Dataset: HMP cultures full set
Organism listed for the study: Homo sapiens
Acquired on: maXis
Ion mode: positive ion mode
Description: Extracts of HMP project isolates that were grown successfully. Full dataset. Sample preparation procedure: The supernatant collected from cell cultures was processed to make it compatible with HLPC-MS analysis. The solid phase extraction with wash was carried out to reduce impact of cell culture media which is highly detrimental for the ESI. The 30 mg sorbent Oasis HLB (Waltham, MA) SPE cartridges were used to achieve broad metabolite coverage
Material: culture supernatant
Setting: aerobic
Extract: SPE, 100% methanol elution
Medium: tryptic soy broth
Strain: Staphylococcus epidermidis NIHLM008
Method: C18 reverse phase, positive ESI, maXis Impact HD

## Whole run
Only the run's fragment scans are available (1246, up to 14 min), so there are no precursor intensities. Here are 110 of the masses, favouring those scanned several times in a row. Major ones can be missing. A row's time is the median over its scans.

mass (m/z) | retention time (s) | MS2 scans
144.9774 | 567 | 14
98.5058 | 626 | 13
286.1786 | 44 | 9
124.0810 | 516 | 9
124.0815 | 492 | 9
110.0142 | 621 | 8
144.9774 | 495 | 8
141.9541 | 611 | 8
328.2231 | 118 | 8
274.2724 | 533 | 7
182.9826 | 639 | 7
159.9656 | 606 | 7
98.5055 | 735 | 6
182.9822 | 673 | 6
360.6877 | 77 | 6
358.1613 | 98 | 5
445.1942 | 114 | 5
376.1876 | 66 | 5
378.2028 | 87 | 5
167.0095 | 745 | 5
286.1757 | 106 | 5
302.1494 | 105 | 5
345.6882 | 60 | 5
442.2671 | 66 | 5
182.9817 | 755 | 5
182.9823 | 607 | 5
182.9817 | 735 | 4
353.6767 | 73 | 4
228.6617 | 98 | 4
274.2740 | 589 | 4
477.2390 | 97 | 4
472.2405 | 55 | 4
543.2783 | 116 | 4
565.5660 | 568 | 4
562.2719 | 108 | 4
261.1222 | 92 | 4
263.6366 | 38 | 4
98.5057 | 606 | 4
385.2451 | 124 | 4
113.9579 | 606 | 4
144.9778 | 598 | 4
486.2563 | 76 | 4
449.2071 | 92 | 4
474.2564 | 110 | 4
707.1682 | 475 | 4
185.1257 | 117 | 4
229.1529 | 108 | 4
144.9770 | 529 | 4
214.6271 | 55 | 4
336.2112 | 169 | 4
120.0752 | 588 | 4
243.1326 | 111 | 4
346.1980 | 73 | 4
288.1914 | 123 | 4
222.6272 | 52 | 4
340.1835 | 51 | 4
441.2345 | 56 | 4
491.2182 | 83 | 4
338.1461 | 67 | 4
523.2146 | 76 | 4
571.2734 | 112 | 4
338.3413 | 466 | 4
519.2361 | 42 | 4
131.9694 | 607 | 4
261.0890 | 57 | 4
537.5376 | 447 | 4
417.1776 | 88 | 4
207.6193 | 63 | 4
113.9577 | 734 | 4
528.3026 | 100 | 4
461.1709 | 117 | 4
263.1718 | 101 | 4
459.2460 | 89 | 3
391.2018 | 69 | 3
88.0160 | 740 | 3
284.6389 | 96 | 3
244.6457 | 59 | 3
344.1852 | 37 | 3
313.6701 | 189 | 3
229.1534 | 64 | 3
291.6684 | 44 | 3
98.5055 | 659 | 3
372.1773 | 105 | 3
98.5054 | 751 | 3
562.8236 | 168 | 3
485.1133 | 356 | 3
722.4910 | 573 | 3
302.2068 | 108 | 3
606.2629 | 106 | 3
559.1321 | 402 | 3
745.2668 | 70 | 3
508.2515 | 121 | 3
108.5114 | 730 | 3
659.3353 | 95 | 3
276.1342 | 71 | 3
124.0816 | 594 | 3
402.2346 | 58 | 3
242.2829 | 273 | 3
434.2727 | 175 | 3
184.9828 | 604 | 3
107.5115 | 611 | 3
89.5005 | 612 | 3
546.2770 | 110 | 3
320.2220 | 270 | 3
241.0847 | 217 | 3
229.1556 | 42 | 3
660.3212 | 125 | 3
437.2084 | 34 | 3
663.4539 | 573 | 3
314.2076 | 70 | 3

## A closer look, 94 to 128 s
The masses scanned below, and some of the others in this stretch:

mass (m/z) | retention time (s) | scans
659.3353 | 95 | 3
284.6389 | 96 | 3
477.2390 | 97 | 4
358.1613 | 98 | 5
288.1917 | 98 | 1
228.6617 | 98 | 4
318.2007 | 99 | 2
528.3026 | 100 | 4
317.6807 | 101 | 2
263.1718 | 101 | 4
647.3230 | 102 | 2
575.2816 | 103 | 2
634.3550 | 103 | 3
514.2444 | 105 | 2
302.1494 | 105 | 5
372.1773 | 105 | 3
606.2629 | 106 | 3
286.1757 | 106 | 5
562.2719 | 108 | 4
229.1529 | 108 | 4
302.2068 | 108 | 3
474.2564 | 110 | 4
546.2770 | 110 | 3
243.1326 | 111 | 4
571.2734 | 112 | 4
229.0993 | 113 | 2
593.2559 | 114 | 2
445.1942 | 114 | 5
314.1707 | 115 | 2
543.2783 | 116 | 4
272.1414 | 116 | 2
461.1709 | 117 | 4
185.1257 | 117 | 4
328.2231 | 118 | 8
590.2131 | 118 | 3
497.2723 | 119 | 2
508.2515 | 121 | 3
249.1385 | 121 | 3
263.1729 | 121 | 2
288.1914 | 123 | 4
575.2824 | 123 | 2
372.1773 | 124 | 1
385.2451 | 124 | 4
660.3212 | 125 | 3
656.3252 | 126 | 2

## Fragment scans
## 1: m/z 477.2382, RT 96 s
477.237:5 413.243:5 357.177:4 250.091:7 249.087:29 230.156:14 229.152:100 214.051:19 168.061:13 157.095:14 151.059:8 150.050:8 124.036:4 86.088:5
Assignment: Likely formula C20H36N4O7S ([M+H]+, ion C20H37N4O7S+). Likely class: Polypeptides.
Annotated peaks:
m/z 150.050 C3H8N3O4+
m/z 168.061 C3H10N3O5+
m/z 229.152 C11H21N2O3+
m/z 249.087 C12H13N2O4+
m/z 477.237 C20H37N4O7S+ precursor
Candidates for C20H36N4O7S [M+H]+, with the chance of each:
CCC(C)C(NC(=O)C1CCCN1C(=O)C(CCS(C)=O)NC(=O)C(N)C(C)O)C(=O)O (in silico), p=8%
CC(C)CC(NC(=O)C1CCCN1C(=O)C(CCS(C)=O)NC(=O)C(N)C(C)O)C(=O)O (in silico), p=3%
not listed, p=89%

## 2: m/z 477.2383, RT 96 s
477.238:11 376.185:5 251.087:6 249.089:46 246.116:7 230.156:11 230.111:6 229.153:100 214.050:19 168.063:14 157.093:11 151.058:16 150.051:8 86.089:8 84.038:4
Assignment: Likely formula C20H36N4O7S ([M+H]+, ion C20H37N4O7S+).
Annotated peaks:
m/z 150.051 C3H8N3O4+
m/z 151.058 C9H11S+
m/z 229.153 C11H21N2O3+
m/z 246.116 C11H20NO3S+
m/z 376.185 C19H26N3O5+
m/z 477.238 C20H37N4O7S+ precursor
Candidates for C20H36N4O7S [M+H]+, with the chance of each:
CCC(C)C(NC(=O)C1CCCN1C(=O)C(CCS(C)=O)NC(=O)C(N)C(C)O)C(=O)O (in silico), p=8%
CC(C)CC(NC(=O)C1CCCN1C(=O)C(CCS(C)=O)NC(=O)C(N)C(C)O)C(=O)O (in silico), p=3%
not listed, p=89%

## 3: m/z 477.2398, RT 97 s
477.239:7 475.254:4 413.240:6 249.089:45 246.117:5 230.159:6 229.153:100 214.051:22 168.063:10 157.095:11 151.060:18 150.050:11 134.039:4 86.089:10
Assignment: Likely formula C20H36N4O7S ([M+H]+, ion C20H37N4O7S+).
Annotated peaks:
m/z 150.050 C3H8N3O4+
m/z 151.060 C5H11O5+
m/z 229.153 C11H21N2O3+
m/z 246.117 C11H20NO3S+
m/z 477.239 C20H37N4O7S+ precursor
Candidates for C20H36N4O7S [M+H]+, with the chance of each:
CCC(C)C(NC(=O)C1CCCN1C(=O)C(CCS(C)=O)NC(=O)C(N)C(C)O)C(=O)O (in silico), p=8%
CC(C)CC(NC(=O)C1CCCN1C(=O)C(CCS(C)=O)NC(=O)C(N)C(C)O)C(=O)O (in silico), p=3%
not listed, p=89%

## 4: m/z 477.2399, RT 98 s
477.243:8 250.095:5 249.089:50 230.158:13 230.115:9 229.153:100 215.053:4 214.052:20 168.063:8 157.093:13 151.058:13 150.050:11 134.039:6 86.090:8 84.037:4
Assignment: Likely formula C20H36N4O7S ([M+H]+, ion C20H37N4O7S+).
Annotated peaks:
m/z 134.039 C3H8N3OS+
m/z 150.050 C3H8N3O4+
m/z 151.058 C9H11S+
m/z 214.052 C9H12NO3S+
m/z 229.153 C11H21N2O3+
Candidates for C20H36N4O7S [M+H]+, with the chance of each:
CCC(C)C(NC(=O)C1CCCN1C(=O)C(CCS(C)=O)NC(=O)C(N)C(C)O)C(=O)O (in silico), p=8%
CC(C)CC(NC(=O)C1CCCN1C(=O)C(CCS(C)=O)NC(=O)C(N)C(C)O)C(=O)O (in silico), p=3%
not listed, p=89%

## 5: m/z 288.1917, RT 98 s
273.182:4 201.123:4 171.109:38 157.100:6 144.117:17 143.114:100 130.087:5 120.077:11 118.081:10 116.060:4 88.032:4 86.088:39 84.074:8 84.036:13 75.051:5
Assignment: Likely formula C13H25N3O4 ([M+H]+, ion C13H26N3O4+). Some main peaks are unassigned, so the spectrum may be mixed.

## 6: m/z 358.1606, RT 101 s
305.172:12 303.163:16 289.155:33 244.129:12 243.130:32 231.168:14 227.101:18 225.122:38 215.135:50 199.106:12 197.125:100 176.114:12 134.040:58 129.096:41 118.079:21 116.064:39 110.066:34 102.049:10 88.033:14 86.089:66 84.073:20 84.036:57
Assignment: Tentative composition C15H24N3O7+. The call may need more than this one scan. Some main peaks are unassigned, so the spectrum may be mixed.

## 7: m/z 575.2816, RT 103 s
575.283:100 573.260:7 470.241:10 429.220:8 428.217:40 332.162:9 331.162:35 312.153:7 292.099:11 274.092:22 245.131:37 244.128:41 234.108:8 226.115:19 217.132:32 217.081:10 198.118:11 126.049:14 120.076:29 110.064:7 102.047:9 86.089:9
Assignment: [M+H]+ of C27H38N6O8; probably NC(=O)CCC(NC(=O)C1CCCN1C(=O)C1CCCN1C(=O)C(N)Cc1ccccc1)C(=O)NC(CO)C(=O)O or a near isomer.
Annotated peaks:
m/z 102.047 C8H6+•
m/z 120.076 C3H10N3O2+
m/z 234.108 C8H16N3O5+
m/z 244.128 C10H18N3O4+
m/z 245.131 C19H17+
m/z 312.153 C14H22N3O5+
m/z 428.217 C23H30N3O5+
m/z 470.241 C24H32N5O5+
m/z 575.283 C27H39N6O8+ precursor

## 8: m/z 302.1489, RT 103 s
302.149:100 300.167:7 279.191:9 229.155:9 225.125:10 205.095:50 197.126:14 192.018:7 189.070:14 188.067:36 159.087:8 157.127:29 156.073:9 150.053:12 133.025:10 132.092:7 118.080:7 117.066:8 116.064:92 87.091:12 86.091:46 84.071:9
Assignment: Tentative composition C16H20N3O3+. Some main peaks are unassigned, so the spectrum may be mixed.

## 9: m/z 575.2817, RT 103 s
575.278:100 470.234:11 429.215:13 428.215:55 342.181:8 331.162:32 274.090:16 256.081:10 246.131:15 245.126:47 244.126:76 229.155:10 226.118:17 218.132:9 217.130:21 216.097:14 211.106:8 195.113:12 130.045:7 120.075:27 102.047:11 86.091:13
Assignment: [M+H]+ of C27H38N6O8; probably NC(=O)CCC(NC(=O)C1CCCN1C(=O)C1CCCN1C(=O)C(N)Cc1ccccc1)C(=O)NC(CO)C(=O)O or a near isomer.
Annotated peaks:
m/z 102.047 C8H6+•
m/z 195.113 C10H15N2O2+
m/z 216.097 C8H14N3O4+
m/z 217.130 C8H17N4O3+
m/z 226.118 C10H16N3O3+
m/z 229.155 C11H21N2O3+
m/z 244.126 C8H16N6O3+•
m/z 274.090 C11H16NO7+
m/z 342.181 C19H24N3O3+
m/z 470.234 C21H34N4O8+•
m/z 575.278 C27H39N6O8+ precursor

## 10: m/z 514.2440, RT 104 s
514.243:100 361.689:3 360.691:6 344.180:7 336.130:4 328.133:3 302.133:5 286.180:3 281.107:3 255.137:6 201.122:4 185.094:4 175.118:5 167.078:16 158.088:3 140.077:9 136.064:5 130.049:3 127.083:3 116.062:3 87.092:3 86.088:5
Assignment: Likely formula C21H35N7O6S ([M+H]+, ion C21H36N7O6S+). This scan alone may not settle the call.
Annotated peaks:
m/z 87.092 C4H11N2+
m/z 116.062 C9H8+•
m/z 130.049 C5H8NO3+
m/z 175.118 C6H15N4O2+
m/z 185.094 C11H11N3+•
m/z 328.133 C14H22N3O4S+
m/z 514.243 C21H36N7O6S+ precursor

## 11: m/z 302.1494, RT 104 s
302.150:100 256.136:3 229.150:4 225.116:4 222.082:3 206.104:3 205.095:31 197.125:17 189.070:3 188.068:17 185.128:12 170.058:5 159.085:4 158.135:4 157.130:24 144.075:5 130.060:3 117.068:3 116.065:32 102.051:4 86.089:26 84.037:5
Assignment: The ion is C16H20N3O3+. This scan alone may not settle the call. Some main peaks are unassigned, so the spectrum may be mixed.

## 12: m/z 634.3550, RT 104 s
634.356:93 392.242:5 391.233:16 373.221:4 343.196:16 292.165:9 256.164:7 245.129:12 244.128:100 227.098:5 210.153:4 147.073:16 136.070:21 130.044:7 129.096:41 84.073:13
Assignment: Tentative composition C30H48N7O8+. This scan alone may not settle the call.
Annotated peaks:
m/z 136.070 C3H10N3O3+
m/z 227.098 C5H15N4O6+
m/z 244.128 C10H18N3O4+
m/z 256.164 C12H22N3O3+
m/z 292.165 C15H22N3O3+
m/z 343.196 C15H27N4O5+
m/z 634.356 C30H48N7O8+ precursor

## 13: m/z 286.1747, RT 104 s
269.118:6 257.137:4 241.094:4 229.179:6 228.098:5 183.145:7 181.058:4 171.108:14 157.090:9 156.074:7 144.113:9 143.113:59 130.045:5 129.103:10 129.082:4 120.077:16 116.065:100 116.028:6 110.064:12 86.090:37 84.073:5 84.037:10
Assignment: Tentative composition C13H24N3O4+. This scan alone may not settle the call. Some main peaks are unassigned, so the spectrum may be mixed.

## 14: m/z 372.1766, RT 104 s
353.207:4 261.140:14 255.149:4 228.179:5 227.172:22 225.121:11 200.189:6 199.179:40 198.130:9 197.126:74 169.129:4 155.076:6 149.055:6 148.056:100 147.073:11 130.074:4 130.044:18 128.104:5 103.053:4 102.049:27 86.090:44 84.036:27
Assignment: Tentative composition C16H26N3O7+. Some main peaks are unassigned, so the spectrum may be mixed.

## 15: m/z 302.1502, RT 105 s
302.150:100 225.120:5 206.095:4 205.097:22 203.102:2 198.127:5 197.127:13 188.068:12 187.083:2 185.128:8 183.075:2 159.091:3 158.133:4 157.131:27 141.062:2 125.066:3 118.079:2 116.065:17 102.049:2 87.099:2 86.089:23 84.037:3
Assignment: The ion is C16H20N3O3+. This scan alone may not settle the call.

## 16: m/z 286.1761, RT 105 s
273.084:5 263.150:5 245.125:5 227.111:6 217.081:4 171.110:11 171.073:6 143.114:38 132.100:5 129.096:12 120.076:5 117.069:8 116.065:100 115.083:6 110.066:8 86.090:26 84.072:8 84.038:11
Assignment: Tentative composition C13H24N3O4+. Some main peaks are unassigned, so the spectrum may be mixed.

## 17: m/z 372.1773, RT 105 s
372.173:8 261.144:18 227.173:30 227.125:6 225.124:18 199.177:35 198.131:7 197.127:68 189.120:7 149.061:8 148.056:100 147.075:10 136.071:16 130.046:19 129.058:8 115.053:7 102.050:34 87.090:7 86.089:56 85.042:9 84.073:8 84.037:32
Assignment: Tentative composition C16H26N3O7+. Some main peaks are unassigned, so the spectrum may be mixed.

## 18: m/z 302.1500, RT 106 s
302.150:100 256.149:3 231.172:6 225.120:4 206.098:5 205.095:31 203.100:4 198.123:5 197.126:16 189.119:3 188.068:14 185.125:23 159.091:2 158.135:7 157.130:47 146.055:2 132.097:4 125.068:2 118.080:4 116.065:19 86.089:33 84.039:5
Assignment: The ion is C16H20N3O3+. This scan alone may not settle the call. Some main peaks are unassigned, so the spectrum may be mixed.

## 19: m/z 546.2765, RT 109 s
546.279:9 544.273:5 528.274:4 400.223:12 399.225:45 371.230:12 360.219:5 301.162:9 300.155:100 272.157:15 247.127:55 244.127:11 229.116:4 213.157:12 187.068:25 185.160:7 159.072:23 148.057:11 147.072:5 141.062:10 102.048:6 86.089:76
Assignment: Likely formula C23H39N5O10 ([M+H]+, ion C23H40N5O10+). This scan alone may not settle the call.
Annotated peaks:
m/z 244.127 C10H18N3O4+
m/z 272.157 C7H22N5O6+
m/z 300.155 C13H22N3O5+
m/z 360.219 C21H30NO4+
m/z 400.223 C22H30N3O4+

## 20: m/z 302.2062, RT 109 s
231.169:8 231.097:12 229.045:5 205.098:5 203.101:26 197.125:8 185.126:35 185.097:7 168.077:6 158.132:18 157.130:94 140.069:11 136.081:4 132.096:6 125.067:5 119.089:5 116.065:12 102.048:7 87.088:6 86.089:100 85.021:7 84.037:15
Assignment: Likely formula C14H27N3O4 ([M+H]+, ion C14H28N3O4+). Some main peaks are unassigned, so the spectrum may be mixed.

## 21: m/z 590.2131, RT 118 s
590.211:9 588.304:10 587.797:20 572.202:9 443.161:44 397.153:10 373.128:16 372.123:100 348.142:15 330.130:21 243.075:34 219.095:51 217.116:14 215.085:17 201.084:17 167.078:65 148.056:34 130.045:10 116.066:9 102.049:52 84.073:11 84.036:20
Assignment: Likely formula C23H35N5O11S ([M+H]+, ion C23H36N5O11S+).
Annotated peaks:
m/z 201.084 C6H11N5O3+•
m/z 572.202 C23H34N5O10S+ (H2O lost)
m/z 590.211 C23H36N5O11S+ precursor
Candidates for C23H35N5O11S [M+H]+, with the chance of each:
CSCCC(NC(=O)C1CCC(=O)N1)C(=O)NC(CCC(=O)O)C(=O)NC(C)C(=O)NC(CCC(=O)O)C(=O)O (in silico), p=21%
not listed, p=79%

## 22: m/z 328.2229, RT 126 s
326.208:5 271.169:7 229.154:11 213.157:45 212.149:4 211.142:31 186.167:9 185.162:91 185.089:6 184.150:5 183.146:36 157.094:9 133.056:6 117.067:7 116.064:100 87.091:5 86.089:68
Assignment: Tentative composition C16H30N3O4+. This scan alone may not settle the call. Some main peaks are unassigned, so the spectrum may be mixed.

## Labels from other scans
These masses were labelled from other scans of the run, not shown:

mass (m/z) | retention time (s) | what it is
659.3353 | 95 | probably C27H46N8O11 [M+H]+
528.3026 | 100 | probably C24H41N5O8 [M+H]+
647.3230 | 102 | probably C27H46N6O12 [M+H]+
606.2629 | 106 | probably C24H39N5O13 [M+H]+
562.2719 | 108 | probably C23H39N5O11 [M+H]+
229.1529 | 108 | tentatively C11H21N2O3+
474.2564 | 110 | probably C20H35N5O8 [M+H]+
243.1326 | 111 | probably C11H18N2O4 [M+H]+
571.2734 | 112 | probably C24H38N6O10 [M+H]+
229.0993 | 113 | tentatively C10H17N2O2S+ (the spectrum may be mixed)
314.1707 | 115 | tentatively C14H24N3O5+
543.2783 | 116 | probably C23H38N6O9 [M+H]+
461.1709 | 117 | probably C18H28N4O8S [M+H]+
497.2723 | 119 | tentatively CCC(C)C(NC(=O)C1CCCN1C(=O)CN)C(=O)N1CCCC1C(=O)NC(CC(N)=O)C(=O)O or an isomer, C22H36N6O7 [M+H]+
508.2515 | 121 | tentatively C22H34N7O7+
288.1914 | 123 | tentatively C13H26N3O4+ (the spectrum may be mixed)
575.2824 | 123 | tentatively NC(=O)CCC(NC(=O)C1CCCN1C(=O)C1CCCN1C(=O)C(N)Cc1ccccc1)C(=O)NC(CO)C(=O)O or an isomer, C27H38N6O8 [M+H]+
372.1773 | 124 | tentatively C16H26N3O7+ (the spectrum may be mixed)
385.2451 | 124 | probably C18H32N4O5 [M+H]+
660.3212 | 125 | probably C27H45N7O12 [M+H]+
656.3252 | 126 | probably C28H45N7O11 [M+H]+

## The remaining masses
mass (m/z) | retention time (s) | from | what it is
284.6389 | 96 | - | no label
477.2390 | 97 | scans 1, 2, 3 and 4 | probably C20H36N4O7S [M+H]+
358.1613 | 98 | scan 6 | tentatively C15H24N3O7+ (the spectrum may be mixed)
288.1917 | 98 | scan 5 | probably C13H25N3O4 [M+H]+ (the spectrum may be mixed)
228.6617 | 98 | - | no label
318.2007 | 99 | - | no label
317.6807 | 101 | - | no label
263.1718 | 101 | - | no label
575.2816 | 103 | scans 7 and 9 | likely NC(=O)CCC(NC(=O)C1CCCN1C(=O)C1CCCN1C(=O)C(N)Cc1ccccc1)C(=O)NC(CO)C(=O)O or an isomer, C27H38N6O8 [M+H]+
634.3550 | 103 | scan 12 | tentatively C30H48N7O8+
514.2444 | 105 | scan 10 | probably C21H35N7O6S [M+H]+
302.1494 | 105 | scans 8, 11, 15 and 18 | tentatively C16H20N3O3+ (the spectrum may be mixed)
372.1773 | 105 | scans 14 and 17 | tentatively C16H26N3O7+ (the spectrum may be mixed)
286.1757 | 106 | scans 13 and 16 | tentatively C13H24N3O4+ (the spectrum may be mixed)
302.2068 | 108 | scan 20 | probably C14H27N3O4 [M+H]+ (the spectrum may be mixed)
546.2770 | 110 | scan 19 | probably C23H39N5O10 [M+H]+
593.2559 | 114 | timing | probably [M+Na]+ of the molecule that gives 571.2734 (C24H38N6O10)
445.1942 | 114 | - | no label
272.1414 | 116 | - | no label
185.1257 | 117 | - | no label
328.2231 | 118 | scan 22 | tentatively C16H30N3O4+ (the spectrum may be mixed)
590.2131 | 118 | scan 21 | probably C23H35N5O11S [M+H]+
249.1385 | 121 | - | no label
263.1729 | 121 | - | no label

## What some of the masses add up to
- At 112 s, 2 masses probably come from one molecule, C24H38N6O10: 571.2734 [M+H]+ and 593.2559 [M+Na]+.